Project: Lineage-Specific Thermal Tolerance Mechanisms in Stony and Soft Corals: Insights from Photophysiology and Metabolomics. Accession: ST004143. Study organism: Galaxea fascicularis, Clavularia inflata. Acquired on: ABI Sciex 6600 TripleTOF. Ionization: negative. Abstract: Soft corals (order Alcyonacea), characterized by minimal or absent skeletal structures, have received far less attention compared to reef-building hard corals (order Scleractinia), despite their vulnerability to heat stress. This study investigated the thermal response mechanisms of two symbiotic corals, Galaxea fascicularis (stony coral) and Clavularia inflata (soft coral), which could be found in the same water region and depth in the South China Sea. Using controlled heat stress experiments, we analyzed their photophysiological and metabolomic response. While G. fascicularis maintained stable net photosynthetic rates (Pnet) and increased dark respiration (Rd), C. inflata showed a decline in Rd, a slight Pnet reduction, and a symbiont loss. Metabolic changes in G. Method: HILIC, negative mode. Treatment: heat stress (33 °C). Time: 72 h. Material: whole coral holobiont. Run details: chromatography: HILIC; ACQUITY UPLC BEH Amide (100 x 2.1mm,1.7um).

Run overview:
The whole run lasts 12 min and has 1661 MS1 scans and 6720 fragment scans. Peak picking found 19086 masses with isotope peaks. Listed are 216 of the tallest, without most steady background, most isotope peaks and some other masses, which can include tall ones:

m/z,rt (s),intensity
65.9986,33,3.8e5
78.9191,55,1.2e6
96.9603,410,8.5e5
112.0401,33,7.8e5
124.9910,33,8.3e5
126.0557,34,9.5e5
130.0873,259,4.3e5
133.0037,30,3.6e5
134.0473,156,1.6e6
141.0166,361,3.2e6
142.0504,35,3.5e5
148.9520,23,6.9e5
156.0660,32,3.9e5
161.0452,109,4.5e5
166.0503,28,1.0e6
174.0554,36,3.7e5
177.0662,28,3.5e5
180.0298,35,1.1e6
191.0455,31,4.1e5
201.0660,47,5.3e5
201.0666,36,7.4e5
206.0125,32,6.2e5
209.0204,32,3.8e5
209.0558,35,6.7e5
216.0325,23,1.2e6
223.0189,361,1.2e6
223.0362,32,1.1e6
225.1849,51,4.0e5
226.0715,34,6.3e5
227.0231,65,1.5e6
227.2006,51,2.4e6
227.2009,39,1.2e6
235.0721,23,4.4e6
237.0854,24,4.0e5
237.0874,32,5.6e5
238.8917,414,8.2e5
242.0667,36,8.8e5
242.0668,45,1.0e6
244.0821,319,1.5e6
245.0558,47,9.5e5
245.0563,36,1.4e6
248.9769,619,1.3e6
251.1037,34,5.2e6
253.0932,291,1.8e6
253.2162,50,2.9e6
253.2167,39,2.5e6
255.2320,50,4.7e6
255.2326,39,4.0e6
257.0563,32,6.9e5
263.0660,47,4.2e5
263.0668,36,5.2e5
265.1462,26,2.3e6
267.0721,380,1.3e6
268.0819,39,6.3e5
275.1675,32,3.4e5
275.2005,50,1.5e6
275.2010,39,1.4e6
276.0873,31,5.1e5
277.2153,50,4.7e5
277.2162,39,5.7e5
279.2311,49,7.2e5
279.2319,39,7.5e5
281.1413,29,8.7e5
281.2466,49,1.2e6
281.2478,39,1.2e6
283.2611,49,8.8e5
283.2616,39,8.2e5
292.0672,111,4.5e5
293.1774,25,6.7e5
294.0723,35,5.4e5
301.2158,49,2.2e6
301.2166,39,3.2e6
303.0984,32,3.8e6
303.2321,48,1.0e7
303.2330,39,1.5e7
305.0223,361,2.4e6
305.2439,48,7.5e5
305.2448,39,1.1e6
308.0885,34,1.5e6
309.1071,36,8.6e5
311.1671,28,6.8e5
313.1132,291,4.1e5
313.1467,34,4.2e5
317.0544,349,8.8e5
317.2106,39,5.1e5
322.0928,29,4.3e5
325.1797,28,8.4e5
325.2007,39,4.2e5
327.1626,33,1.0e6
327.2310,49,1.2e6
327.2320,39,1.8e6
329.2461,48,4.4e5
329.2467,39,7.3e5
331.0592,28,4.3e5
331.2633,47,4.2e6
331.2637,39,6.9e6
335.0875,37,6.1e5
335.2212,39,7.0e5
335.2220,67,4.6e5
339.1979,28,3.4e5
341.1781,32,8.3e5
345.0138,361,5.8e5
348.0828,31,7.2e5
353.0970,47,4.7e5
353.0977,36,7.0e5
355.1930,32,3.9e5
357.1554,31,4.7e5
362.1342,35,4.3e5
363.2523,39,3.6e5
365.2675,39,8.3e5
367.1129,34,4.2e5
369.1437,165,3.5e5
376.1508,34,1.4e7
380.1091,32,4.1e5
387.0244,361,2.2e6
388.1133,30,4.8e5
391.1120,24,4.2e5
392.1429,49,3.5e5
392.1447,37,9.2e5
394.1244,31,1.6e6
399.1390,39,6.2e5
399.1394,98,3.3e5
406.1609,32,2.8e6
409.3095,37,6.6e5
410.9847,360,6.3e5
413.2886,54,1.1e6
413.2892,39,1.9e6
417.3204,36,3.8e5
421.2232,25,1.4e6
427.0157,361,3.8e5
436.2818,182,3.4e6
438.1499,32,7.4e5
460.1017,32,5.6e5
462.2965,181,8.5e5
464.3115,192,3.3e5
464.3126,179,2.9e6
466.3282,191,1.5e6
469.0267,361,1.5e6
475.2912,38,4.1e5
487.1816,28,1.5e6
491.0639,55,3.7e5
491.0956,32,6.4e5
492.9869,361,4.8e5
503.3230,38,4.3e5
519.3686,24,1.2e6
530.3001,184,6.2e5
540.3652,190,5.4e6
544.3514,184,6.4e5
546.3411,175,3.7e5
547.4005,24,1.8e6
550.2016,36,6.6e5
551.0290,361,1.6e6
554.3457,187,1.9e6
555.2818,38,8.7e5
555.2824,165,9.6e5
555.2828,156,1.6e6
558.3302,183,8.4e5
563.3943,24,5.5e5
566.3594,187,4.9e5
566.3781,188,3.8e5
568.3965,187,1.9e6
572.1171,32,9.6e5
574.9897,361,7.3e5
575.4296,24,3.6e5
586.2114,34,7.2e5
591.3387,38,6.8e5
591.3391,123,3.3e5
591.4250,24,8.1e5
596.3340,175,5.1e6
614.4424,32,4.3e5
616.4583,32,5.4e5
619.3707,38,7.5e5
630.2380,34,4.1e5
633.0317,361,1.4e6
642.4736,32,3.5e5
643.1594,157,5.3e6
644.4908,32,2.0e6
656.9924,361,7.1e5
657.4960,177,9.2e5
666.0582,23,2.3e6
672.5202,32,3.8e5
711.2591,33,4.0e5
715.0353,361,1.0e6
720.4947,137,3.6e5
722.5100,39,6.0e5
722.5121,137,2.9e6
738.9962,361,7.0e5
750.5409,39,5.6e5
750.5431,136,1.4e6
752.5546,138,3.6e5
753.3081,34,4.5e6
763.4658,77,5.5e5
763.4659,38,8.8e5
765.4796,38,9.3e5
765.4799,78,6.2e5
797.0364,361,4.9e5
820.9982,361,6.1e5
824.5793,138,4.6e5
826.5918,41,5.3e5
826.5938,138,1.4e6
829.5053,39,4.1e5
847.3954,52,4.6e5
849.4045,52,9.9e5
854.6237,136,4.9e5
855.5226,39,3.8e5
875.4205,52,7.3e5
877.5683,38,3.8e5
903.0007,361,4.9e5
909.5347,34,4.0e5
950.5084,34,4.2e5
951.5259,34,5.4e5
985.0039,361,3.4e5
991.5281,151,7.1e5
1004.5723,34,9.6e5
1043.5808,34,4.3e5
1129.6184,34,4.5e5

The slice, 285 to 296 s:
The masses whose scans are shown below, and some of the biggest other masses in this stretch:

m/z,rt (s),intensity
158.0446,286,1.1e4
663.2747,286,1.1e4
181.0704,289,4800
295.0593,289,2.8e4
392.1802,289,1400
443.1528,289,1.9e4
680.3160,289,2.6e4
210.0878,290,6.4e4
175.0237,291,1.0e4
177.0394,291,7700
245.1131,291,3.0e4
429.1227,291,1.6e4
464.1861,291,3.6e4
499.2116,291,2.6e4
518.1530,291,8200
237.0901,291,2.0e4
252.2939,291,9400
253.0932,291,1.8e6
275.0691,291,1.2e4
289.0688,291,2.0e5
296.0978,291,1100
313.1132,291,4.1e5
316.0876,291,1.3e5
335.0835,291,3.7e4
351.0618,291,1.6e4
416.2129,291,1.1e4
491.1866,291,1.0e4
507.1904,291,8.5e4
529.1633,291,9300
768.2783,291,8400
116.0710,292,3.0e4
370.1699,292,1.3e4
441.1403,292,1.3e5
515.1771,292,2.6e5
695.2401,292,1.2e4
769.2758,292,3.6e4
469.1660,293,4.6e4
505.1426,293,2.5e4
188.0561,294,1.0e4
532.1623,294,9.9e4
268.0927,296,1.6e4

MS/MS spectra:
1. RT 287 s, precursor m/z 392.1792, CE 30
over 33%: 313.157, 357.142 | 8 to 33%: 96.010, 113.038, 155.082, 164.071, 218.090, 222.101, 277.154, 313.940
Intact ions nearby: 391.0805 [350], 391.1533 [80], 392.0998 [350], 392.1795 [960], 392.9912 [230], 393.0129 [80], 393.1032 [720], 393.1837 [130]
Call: Tentative composition C19H26N3O6-. Confidence 0.63.
Possible structures for C19H27N3O6 [M-H]- (probability): Asp-Ile-Phe, CCC(C)C(NC(=O)C(N)CC(=O)O)C(=O)NC(Cc1ccccc1)C(=O)O, p=0.20; Asp-Leu-Phe, CC(C)CC(NC(=O)C(N)CC(=O)O)C(=O)NC(Cc1ccccc1)C(=O)O, p=0.09; Asp-Phe-Leu, CC(C)CC(NC(=O)C(Cc1ccccc1)NC(=O)C(N)CC(=O)O)C(=O)O, p=0.04; Asp-Phe-Ile, CCC(C)C(NC(=O)C(Cc1ccccc1)NC(=O)C(N)CC(=O)O)C(=O)O, p=0.04; something else, p=0.63
Peak formulas, by exact mass: 96.010 C4H2NO2-; 155.082 C7H11N2O2-; 164.071 C9H10NO2-; 277.154 C15H21N2O3- loss of C4H5NO3; 313.157 C18H21N2O3- loss of CH5NO3; 357.142 C19H21N2O5- loss of H2O + NH3

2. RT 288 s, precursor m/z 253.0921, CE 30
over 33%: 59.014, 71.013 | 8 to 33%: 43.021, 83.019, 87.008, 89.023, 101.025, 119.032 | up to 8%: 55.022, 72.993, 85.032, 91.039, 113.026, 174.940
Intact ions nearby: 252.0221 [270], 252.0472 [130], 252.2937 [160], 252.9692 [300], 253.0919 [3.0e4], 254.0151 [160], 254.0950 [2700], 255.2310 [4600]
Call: The ion is C9H17O8-. Confidence 0.98.
Possible structures (probability): 2-(alpha-galactosyl)glycerol, OCC(CO)OC1OC(CO)C(O)C(O)C1O as [M-H]-, p=0.25; OCC(O)COC1OC(CO)C(O)C(O)C1O as [M-H]-, p=0.16; Eleutheroside C, CCOC1OC(CO)C(O)C(O)C1O as [M+HCOO]-, p=0.03; something else, p=0.56
Peak formulas, by exact mass: 43.021 C2H3O-; 59.014 C2H3O2- loss of C7H14O6; 71.013 C3H3O2- loss of C6H14O6; 72.993 C2HO3- loss of C7H16O5; 87.008 C3H3O3- loss of C6H14O5; 89.023 C3H5O3- loss of C6H12O5; 101.025 C4H5O3- loss of C5H12O5; 113.026 C5H5O3-

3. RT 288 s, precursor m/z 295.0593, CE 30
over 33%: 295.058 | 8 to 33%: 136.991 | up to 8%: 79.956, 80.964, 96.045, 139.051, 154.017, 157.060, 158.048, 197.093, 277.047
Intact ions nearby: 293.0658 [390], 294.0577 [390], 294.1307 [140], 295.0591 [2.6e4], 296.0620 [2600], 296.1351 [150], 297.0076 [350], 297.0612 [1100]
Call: Tentative composition C9H15N2O7S-. Confidence 0.50.
Peak formulas, by exact mass: 80.964 HO3S-; 96.045 C5H6NO- loss of C4H9NO6S; 136.991 C3H5O4S- loss of C6H10N2O3; 139.051 C6H7N2O2- loss of C3H8O5S; 154.017 C3H8NO4S- loss of C6H7NO3; 197.093 C9H13N2O3- loss of H2O4S; 277.047 C9H13N2O6S- loss of H2O; 295.058 C9H15N2O7S- precursor

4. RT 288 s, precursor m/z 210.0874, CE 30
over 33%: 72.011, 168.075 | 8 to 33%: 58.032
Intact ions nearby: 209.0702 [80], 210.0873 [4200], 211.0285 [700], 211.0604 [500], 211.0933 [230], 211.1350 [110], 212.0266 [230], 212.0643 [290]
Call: [M-H]- of C9H13N3O3; best candidate, uncertain: N-Acetyl-3-methylhistidine, CC(=O)NC(Cc1cncn1C)C(=O)O. Confidence 0.53. Likely class: Carboxylic acids and derivatives. A better scan would help confirm this.
Possible structures for C9H13N3O3 [M-H]- (probability): N-Acetyl-3-methylhistidine, CC(=O)NC(Cc1cncn1C)C(=O)O, p=0.53; N-Acetyl-1-methyl-histidine, CC(=O)NC(Cc1cn(C)cn1)C(=O)O, p=0.06; something else, p=0.41
Peak formulas, by exact mass: 58.032 C2H4NO- loss of C7H8N2O2; 72.011 C2H2NO2- loss of C7H10N2O

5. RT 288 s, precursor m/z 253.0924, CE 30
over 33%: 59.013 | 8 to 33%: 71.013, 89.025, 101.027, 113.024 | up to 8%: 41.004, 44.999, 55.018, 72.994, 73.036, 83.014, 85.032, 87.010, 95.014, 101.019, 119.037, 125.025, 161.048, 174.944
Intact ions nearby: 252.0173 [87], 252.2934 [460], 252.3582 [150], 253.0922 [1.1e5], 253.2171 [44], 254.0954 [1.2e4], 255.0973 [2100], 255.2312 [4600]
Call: The ion is C9H17O8-. Confidence 1.00.
Possible structures (probability): 2-(alpha-galactosyl)glycerol, OCC(CO)OC1OC(CO)C(O)C(O)C1O as [M-H]-, p=0.27; 3-ethoxy-6-(hydroxymethyl)oxane-2,4,5-triol, CCOC1C(O)OC(CO)C(O)C1O as [M+HCOO]-, p=0.05; Methyl beta-galactoside, COC1OC(CO)C(O)C(O)C1O as [M+CH3COO]-, p=0.05; 6-(ethoxymethyl)oxane-2,3,4,5-tetrol, CCOCC1OC(O)C(O)C(O)C1O as [M+HCOO]-, p=0.04; Quebrachitol, COC1C(O)C(O)C(O)C(O)C1O as [M+CH3COO]-, p=0.03; something else, p=0.56
Peak formulas, by exact mass: 55.018 C3H3O- loss of C6H14O7; 59.013 C2H3O2- loss of C7H14O6; 71.013 C3H3O2- loss of C6H14O6; 72.994 C2HO3- loss of C7H16O5; 83.014 C4H3O2-; 87.010 C3H3O3- loss of C6H14O5; 89.025 C3H5O3- loss of C6H12O5; 113.024 C5H5O3-; 125.025 C6H5O3-

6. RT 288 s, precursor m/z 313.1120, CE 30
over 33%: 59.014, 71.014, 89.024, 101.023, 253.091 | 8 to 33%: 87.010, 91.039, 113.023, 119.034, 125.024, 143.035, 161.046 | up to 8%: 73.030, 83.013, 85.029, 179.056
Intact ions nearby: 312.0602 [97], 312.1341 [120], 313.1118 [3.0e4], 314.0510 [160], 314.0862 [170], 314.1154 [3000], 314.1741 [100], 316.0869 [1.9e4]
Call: Elutes with scan 2, and the two masses fit one molecule, C9H18O8, as [M-H]- there and [M+CH3COO]- here. The ion is then C11H21O10-.
Possible structures for C9H18O8 [M+CH3COO]- (probability): OCC(O)COC1OC(CO)C(O)C(O)C1O, p=0.27; 2-(alpha-galactosyl)glycerol, OCC(CO)OC1OC(CO)C(O)C(O)C1O, p=0.12; 3-(2,3-dihydroxypropoxy)-6-(hydroxymethyl)oxane-2,4,5-triol, OCC(O)COC1C(O)OC(CO)C(O)C1O, p=0.07; 6-(2,3-dihydroxypropoxymethyl)oxane-2,3,4,5-tetrol, OCC(O)COCC1OC(O)C(O)C(O)C1O, p=0.04; CC(O)(CO)OC1OC(CO)C(O)C(O)C1O, p=0.03; something else, p=0.47
Peak formulas, by exact mass: 59.014 C2H3O2-; 71.014 C3H3O2-; 87.010 C3H3O3-; 89.024 C3H5O3-; 91.039 C3H7O3-; 101.023 C4H5O3-; 113.023 C5H5O3-; 119.034 C4H7O4- loss of C7H14O6; 125.024 C6H5O3-; 143.035 C6H7O4-; 161.046 C6H9O5- loss of C5H12O5; 179.056 C6H11O6- loss of C5H10O4; 253.091 C9H17O8- loss of C2H4O2

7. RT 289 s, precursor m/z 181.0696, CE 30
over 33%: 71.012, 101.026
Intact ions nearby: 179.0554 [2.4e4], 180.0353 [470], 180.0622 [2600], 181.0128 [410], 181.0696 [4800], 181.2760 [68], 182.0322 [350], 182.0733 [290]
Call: Ion C6H13O6-, likely [M-H]- of C6H14O6; structure open. A better scan would help confirm this. Confidence 0.88.
Possible structures for C6H14O6 [M-H]- (probability): Mannitol, OCC(O)C(O)C(O)C(O)CO, p=0.37; 3-(hydroxymethyl)pentane-1,2,3,4,5-pentol, OCC(O)C(O)(CO)C(O)CO, p=0.04; 3-[(1S)-1,2-dihydroxyethoxy]butane-1,2,4-triol, OCC(O)OC(CO)C(O)CO, p=0.03; something else, p=0.56
Peak formulas, by exact mass: 71.012 C3H3O2-; 101.026 C4H5O3-

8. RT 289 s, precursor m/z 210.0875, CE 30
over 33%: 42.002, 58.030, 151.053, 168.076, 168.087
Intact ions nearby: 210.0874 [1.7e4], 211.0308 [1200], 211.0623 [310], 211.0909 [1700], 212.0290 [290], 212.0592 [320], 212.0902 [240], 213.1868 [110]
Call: The ion is C9H12N3O3-. Confidence 1.00. Likely class: Carboxylic acids and derivatives.
Peak formulas, by exact mass: 58.030 C2H4NO- loss of C7H8N2O2; 151.053 C7H7N2O2- loss of C2H5NO

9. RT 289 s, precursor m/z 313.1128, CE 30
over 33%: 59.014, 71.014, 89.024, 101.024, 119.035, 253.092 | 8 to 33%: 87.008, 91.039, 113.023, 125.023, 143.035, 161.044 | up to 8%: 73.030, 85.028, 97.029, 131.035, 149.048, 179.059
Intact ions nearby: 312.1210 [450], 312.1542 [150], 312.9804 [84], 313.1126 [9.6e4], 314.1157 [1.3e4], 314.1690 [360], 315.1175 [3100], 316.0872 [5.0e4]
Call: Comes out with scan 2, and the two masses fit one molecule, C9H18O8, as [M-H]- there and [M+CH3COO]- here. The ion is then C11H21O10-.
Possible structures for C9H18O8 [M+CH3COO]- (probability): OCC(O)COC1OC(CO)C(O)C(O)C1O, p=0.27; 2-(alpha-galactosyl)glycerol, OCC(CO)OC1OC(CO)C(O)C(O)C1O, p=0.12; 3-(2,3-dihydroxypropoxy)-6-(hydroxymethyl)oxane-2,4,5-triol, OCC(O)COC1C(O)OC(CO)C(O)C1O, p=0.07; 6-(2,3-dihydroxypropoxymethyl)oxane-2,3,4,5-tetrol, OCC(O)COCC1OC(O)C(O)C(O)C1O, p=0.04; CC(O)(CO)OC1OC(CO)C(O)C(O)C1O, p=0.03; something else, p=0.47
Peak formulas, by exact mass: 59.014 C2H3O2-; 71.014 C3H3O2-; 73.030 C3H5O2-; 85.028 C4H5O2-; 87.008 C3H3O3-; 89.024 C3H5O3-; 91.039 C3H7O3-; 101.024 C4H5O3-; 113.023 C5H5O3-; 119.035 C4H7O4- loss of C7H14O6; 125.023 C6H5O3-; 143.035 C6H7O4-; 161.044 C6H9O5- loss of C5H12O5; 253.092 C9H17O8- loss of C2H4O2

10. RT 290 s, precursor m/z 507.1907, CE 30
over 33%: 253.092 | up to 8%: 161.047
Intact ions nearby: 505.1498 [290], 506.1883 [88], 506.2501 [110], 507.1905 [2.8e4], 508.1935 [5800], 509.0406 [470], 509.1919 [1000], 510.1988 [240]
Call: Comes out with scan 6, and the two masses fit one molecule, C9H18O8, as [M+CH3COO]- there and [2M-H]- here. That would make the ion C18H35O16-.
Peak formulas, by exact mass: 253.092 C9H17O8-

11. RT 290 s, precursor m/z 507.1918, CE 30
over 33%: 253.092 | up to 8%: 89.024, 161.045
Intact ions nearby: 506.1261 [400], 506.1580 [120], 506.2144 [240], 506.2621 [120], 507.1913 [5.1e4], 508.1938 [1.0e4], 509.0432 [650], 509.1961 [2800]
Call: Elutes with scan 6, and together they fit one molecule, C9H18O8, as [M+CH3COO]- there and [2M-H]- here. That would make the ion C18H35O16-.
Peak formulas, by exact mass: 253.092 C9H17O8-

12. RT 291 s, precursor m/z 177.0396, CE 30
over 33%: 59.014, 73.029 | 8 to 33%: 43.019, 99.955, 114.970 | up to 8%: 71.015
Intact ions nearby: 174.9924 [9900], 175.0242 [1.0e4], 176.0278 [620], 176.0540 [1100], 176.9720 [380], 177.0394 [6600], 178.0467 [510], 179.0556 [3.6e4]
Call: The ion is C6H9O6-. Confidence 0.99.
Peak formulas, by exact mass: 43.019 C2H3O- loss of C4H6O5; 59.014 C2H3O2- loss of C4H6O4; 73.029 C3H5O2- loss of C3H4O4

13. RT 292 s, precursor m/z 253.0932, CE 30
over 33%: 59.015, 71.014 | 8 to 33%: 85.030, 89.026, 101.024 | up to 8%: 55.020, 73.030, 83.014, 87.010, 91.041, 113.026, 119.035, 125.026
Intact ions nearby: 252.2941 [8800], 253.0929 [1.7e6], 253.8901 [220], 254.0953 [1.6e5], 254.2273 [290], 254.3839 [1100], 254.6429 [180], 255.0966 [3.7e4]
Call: Elutes with scan 6, and together they fit one molecule, C9H18O8, as [M+CH3COO]- there and [M-H]- here. Tentatively OCC(O)COC1OC(CO)C(O)C(O)C1O or a related isomer (C9H18O8, [M-H]-). Confidence 0.58. Likely class: Glycerolipids.
Peak formulas, by exact mass: 59.015 C2H3O2- loss of C7H14O6; 71.014 C3H3O2- loss of C6H14O6; 85.030 C4H5O2- loss of C5H12O6; 87.010 C3H3O3- loss of C6H14O5; 89.026 C3H5O3- loss of C6H12O5; 101.024 C4H5O3- loss of C5H12O5

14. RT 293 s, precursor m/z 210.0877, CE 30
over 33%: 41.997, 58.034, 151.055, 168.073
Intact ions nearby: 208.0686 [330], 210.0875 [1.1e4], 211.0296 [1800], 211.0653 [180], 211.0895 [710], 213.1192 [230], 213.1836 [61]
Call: Tentative composition C9H12N3O3-. A better scan would help confirm this. Much of the strong signal is not assigned to this ion.

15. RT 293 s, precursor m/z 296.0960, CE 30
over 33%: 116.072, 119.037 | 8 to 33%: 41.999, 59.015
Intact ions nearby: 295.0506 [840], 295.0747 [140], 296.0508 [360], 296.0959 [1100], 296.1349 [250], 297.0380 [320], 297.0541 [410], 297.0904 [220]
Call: Tentative composition C14H18NO4S-. Confidence 0.51.
Peak formulas, by exact mass: 41.999 CNO-; 59.015 C2H3O2-; 116.072 C5H10NO2- loss of C9H8O2S

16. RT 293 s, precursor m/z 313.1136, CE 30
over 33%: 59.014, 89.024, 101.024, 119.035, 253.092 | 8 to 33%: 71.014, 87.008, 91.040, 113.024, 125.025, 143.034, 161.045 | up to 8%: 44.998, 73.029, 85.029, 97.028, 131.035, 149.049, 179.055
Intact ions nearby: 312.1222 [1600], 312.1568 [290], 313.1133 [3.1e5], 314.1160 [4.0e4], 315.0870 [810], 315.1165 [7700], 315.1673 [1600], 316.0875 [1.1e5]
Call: Elutes with scan 13, and the two masses fit one molecule, C9H18O8, as [M-H]- there and [M+CH3COO]- here. So this ion is probably C11H21O10-.
Possible structures for C9H18O8 [M+CH3COO]- (probability): OCC(O)COC1OC(CO)C(O)C(O)C1O, p=0.27; 2-(alpha-galactosyl)glycerol, OCC(CO)OC1OC(CO)C(O)C(O)C1O, p=0.12; 3-(2,3-dihydroxypropoxy)-6-(hydroxymethyl)oxane-2,4,5-triol, OCC(O)COC1C(O)OC(CO)C(O)C1O, p=0.07; 6-(2,3-dihydroxypropoxymethyl)oxane-2,3,4,5-tetrol, OCC(O)COCC1OC(O)C(O)C(O)C1O, p=0.04; CC(O)(CO)OC1OC(CO)C(O)C(O)C1O, p=0.03; something else, p=0.47
Peak formulas, by exact mass: 59.014 C2H3O2-; 71.014 C3H3O2-; 73.029 C3H5O2-; 85.029 C4H5O2-; 87.008 C3H3O3-; 89.024 C3H5O3-; 91.040 C3H7O3-; 101.024 C4H5O3-; 113.024 C5H5O3-; 119.035 C4H7O4- loss of C7H14O6; 125.025 C6H5O3-; 143.034 C6H7O4-; 161.045 C6H9O5- loss of C5H12O5; 179.055 C6H11O6- loss of C5H10O4; 253.092 C9H17O8- loss of C2H4O2

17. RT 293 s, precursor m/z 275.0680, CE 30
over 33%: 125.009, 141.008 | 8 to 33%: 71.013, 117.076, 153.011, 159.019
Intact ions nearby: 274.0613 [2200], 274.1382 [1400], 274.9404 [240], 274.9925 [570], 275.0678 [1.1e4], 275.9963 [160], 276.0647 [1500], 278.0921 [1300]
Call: Tentative composition C12H16ClO5-. This ion alone may not settle the call. Much of the strong signal is not assigned to this ion.

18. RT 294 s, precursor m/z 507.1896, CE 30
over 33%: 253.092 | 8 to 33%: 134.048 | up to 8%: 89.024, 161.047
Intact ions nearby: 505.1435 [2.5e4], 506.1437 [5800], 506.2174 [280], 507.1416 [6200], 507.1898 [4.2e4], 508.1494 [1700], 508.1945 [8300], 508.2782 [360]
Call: Elutes with scan 13, and together they fit one molecule, C9H18O8, as [M-H]- there and [2M-H]- here. That would make the ion C18H35O16-.
Peak formulas, by exact mass: 253.092 C9H17O8-

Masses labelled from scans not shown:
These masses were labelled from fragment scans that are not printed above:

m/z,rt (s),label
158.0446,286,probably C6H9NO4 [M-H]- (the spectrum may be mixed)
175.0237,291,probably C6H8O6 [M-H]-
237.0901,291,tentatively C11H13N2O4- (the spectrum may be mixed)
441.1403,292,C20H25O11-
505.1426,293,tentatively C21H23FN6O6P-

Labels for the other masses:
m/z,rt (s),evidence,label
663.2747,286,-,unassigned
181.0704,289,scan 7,probably C6H14O6 [M-H]-
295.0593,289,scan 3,tentatively C9H15N2O7S-
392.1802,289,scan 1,tentatively C19H26N3O6-
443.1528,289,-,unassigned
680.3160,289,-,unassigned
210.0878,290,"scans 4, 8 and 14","tentatively N-Acetyl-3-methylhistidine, C9H13N3O3 [M-H]-"
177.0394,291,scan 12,C6H9O6-
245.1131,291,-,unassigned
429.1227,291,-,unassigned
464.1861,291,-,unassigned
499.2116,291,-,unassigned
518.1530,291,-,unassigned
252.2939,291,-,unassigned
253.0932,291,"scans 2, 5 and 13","tentatively OCC(O)COC1OC(CO)C(O)C(O)C1O or an isomer, C9H18O8 [M-H]-"
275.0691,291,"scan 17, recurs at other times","tentatively C12H16ClO5- (the spectrum may be mixed) (perhaps background, or a peak's tail)"
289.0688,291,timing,probably [M+Cl]- of the molecule that gives 253.0932 (tentatively OCC(O)COC1OC(CO)C(O)C(O)C1O or an isomer)
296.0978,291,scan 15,tentatively C14H18NO4S-
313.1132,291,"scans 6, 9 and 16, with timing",probably [M+CH3COO]- of the molecule that gives 253.0932 (tentatively OCC(O)COC1OC(CO)C(O)C(O)C1O or an isomer)
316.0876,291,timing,probably [M+NO3]- of the molecule that gives 253.0932 (tentatively OCC(O)COC1OC(CO)C(O)C(O)C1O or an isomer)
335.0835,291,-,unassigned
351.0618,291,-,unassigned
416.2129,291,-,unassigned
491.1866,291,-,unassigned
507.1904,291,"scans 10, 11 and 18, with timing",probably [2M-H]- of the molecule that gives 253.0932 (tentatively OCC(O)COC1OC(CO)C(O)C(O)C1O or an isomer)
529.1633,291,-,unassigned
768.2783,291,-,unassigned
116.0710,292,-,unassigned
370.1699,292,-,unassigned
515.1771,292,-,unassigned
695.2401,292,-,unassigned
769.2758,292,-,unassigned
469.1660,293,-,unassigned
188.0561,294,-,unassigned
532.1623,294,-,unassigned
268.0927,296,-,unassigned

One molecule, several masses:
- At 291 s, 5 masses probably come from one molecule, tentatively OCC(O)COC1OC(CO)C(O)C(O)C1O or an isomer (C9H18O8): 253.0932 [M-H]-, 313.1132 [M+CH3COO]-, 289.0688 [M+Cl]-, 316.0876 [M+NO3]- and 507.1904 [2M-H]-.